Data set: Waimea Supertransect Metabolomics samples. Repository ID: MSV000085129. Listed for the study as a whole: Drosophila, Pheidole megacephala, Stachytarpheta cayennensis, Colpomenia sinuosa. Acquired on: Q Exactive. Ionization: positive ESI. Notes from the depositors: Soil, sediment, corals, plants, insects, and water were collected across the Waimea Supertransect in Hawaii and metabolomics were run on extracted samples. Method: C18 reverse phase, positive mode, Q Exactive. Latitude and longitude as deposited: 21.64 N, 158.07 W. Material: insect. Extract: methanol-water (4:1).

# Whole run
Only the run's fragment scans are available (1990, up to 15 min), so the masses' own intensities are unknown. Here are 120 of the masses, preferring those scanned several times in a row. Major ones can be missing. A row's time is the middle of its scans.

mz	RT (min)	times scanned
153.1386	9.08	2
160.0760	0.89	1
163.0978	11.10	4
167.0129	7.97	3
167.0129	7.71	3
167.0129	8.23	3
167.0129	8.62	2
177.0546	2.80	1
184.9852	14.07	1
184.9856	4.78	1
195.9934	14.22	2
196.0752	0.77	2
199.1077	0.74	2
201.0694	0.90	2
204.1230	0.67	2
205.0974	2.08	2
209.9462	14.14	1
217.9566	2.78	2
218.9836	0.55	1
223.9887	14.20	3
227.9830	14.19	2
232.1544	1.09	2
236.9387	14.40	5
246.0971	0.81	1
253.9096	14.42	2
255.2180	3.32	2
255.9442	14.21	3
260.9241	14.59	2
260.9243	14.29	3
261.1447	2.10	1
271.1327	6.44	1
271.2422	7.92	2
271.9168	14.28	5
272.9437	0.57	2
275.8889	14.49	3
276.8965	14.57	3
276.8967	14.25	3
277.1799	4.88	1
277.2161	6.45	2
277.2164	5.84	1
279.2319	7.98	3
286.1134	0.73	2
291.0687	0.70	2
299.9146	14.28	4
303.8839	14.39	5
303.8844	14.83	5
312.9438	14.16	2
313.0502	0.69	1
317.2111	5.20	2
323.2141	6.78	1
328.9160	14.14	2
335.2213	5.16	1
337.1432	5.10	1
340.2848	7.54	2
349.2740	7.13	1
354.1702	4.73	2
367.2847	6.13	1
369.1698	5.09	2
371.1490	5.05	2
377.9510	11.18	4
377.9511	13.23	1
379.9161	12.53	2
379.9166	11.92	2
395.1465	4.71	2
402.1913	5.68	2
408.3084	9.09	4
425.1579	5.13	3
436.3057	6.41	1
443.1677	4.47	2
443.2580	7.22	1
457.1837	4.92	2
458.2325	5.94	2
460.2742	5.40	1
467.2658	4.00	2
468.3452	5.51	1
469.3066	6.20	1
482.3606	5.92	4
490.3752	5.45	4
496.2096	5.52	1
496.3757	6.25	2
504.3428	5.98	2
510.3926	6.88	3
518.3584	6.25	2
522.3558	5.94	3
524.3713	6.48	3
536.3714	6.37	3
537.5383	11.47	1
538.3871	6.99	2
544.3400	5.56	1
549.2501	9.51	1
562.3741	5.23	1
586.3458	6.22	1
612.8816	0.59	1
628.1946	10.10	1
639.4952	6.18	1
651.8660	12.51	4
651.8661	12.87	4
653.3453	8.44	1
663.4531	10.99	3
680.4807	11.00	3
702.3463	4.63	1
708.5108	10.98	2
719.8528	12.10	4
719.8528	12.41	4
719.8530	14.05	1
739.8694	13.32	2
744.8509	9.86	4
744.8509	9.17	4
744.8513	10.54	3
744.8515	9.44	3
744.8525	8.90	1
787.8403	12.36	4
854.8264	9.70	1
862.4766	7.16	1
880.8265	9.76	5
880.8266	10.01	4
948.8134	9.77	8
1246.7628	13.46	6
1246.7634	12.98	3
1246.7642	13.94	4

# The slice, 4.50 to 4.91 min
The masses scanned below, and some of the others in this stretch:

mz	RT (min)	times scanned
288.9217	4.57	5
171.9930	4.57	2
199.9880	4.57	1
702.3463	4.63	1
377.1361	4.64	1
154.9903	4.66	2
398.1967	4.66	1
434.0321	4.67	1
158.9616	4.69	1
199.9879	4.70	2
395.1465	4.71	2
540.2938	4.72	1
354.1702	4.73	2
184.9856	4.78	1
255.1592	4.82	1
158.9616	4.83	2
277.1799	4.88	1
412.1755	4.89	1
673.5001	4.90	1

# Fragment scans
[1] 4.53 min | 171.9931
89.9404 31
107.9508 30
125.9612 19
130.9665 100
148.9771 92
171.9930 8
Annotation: Reads as inorganic or metal-containing ion.

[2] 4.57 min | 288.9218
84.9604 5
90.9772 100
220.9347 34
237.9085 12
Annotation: Reads as inorganic or metal-containing ion.

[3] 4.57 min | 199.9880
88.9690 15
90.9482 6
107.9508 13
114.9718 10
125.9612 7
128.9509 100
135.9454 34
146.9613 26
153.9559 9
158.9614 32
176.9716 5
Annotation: Reads as inorganic or metal-containing ion.

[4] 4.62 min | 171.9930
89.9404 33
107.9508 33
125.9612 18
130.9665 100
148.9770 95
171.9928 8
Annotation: Reads as inorganic or metal-containing ion.

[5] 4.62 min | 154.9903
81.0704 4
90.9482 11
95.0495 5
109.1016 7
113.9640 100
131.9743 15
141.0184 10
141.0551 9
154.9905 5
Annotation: Reads as iron adduct ion (FeC4H7N2O+).

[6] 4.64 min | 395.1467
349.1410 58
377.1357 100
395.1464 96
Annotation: Ion formula probably C21H24NaO6+.
Peak formulas, by exact mass: 349.1410 C20H22NaO4+ (loss of CH2O2); 377.1357 C21H22NaO5+ (loss of H2O); 395.1464 precursor
Structure candidates for C21H24O6 [M+Na]+, most likely first: 43% Rishirilide B, CC(C)CCC1(O)c2cc3c(O)cccc3cc2C(=O)C(C)C1(O)C(=O)O; 57% other

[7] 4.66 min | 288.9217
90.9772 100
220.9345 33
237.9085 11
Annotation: Reads as inorganic or metal-containing ion.

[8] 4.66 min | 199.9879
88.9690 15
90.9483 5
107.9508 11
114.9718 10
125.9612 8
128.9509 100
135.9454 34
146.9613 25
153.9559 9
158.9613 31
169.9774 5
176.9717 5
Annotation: Reads as inorganic or metal-containing ion.

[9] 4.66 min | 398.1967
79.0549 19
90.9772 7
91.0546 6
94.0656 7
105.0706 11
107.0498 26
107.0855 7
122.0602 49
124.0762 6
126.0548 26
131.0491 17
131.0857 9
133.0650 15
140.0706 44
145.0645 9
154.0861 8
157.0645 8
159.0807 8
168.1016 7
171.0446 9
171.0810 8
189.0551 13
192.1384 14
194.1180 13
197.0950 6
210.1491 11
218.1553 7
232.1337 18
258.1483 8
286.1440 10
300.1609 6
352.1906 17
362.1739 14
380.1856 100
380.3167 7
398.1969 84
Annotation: Ion formula probably C23H28NO5+.
Peak formulas, by exact mass: 79.0549 C6H7+; 91.0546 C7H7+; 94.0656 C6H8N+; 105.0706 C8H9+; 107.0498 C7H7O+; 107.0855 C8H11+; 122.0602 C7H8NO+; 124.0762 C7H10NO+; 126.0548 C6H8NO2+; 131.0491 C9H7O+; 131.0857 C10H11+; 133.0650 C9H9O+; 140.0706 C7H10NO2+; 145.0645 C10H9O+; 154.0861 C8H12NO2+; 157.0645 C11H9O+; 159.0807 C11H11O+; 168.1016 C9H14NO2+; 171.0446 C11H7O2+; 171.0810 C12H11O+; 189.0551 C11H9O3+; 192.1384 C12H18NO+; 194.1180 C11H16NO2+; 210.1491 C12H20NO2+; 218.1553 C14H20NO+; 232.1337 C14H18NO2+; 286.1440 C17H20NO3+; 300.1609 C18H22NO3+ (loss of C5H6O2); 352.1906 C22H26NO3+ (loss of CH2O2); 380.1856 C23H26NO4+ (loss of H2O); 398.1969 precursor

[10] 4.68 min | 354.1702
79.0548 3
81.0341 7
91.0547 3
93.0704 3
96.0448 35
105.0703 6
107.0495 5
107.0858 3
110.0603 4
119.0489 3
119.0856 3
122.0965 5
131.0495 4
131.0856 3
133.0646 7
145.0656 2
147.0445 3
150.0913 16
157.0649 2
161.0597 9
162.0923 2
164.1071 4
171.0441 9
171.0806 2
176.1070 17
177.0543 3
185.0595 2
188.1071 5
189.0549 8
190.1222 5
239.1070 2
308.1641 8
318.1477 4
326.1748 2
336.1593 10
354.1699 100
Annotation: Ion formula C21H24NO4+; adduct and structure open.
Peak formulas, by exact mass: 79.0548 C6H7+; 81.0341 C5H5O+; 91.0547 C7H7+; 93.0704 C7H9+; 96.0448 C5H6NO+; 105.0703 C8H9+; 107.0495 C7H7O+; 107.0858 C8H11+; 110.0603 C6H8NO+; 119.0489 C8H7O+; 119.0856 C9H11+; 122.0965 C8H12N+; 131.0495 C9H7O+; 131.0856 C10H11+; 133.0646 C9H9O+; 145.0656 C10H9O+; 147.0445 C9H7O2+; 150.0913 C9H12NO+; 157.0649 C11H9O+; 161.0597 C10H9O2+; 162.0923 C10H12NO+; 164.1071 C10H14NO+; 171.0441 C11H7O2+; 171.0806 C12H11O+; 176.1070 C11H14NO+; 177.0543 C10H9O3+; 185.0595 C12H9O2+; 188.1071 C12H14NO+; 189.0549 C11H9O3+; 190.1222 C12H16NO+; 239.1070 C16H15O2+; 308.1641 C20H22NO2+ (loss of CH2O2); 326.1748 C20H24NO3+ (loss of CO); 336.1593 C21H22NO3+ (loss of H2O); 354.1699 precursor

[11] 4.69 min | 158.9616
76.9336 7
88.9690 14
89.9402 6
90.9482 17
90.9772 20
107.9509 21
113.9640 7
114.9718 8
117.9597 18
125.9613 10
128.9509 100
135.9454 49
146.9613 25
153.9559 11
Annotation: Reads as salt cluster ion.

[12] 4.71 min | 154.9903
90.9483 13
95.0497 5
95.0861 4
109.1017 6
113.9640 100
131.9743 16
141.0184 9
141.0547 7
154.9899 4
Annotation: Reads as iron adduct ion (FeC4H7N2O+).

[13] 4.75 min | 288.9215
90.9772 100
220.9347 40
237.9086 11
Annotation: Reads as inorganic or metal-containing ion.

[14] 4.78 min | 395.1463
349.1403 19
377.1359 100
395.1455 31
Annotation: Ion formula probably C21H24NaO6+.
Peak formulas, by exact mass: 377.1359 C21H22NaO5+ (loss of H2O); 395.1455 precursor
Structure candidates for C21H24O6 [M+Na]+, most likely first: 16% Rishirilide B, CC(C)CCC1(O)c2cc3c(O)cccc3cc2C(=O)C(C)C1(O)C(=O)O; 84% other

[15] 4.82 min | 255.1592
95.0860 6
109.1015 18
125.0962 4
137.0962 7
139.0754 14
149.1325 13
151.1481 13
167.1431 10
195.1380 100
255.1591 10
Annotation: Ion formula C14H23O4+; adduct and structure open.
Peak formulas, by exact mass: 95.0860 C7H11+; 109.1015 C8H13+; 125.0962 C8H13O+; 137.0962 C9H13O+; 139.0754 C8H11O2+; 149.1325 C11H17+; 151.1481 C11H19+; 167.1431 C11H19O+ (loss of C3H4O3); 195.1380 C12H19O2+ (loss of C2H4O2); 255.1591 precursor

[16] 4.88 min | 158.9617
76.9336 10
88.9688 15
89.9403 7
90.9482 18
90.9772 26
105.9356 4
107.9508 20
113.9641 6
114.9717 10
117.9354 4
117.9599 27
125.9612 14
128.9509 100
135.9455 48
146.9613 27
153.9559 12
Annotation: Reads as salt cluster ion.

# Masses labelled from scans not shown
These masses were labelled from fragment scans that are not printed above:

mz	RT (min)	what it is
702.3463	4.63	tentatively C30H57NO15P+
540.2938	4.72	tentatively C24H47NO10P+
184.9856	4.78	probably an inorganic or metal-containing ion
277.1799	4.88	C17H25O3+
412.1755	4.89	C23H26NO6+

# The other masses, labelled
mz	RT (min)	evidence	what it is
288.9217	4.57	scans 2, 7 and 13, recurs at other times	probably an inorganic or metal-containing ion (perhaps background, or a peak's tail)
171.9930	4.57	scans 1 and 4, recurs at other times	probably an inorganic or metal-containing ion (perhaps background, or a peak's tail)
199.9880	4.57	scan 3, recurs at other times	probably an inorganic or metal-containing ion (perhaps background, or a peak's tail)
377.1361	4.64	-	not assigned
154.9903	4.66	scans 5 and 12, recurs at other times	probably an iron adduct ion (perhaps background, or a peak's tail)
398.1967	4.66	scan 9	tentatively C23H28NO5+
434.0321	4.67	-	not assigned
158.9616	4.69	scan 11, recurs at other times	probably a salt cluster ion (perhaps background, or a peak's tail)
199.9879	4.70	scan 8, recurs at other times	probably an inorganic or metal-containing ion (perhaps background, or a peak's tail)
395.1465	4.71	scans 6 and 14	tentatively C21H24NaO6+
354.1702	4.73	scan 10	C21H24NO4+
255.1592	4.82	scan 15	C14H23O4+
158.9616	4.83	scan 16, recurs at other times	probably a salt cluster ion (perhaps background, or a peak's tail)
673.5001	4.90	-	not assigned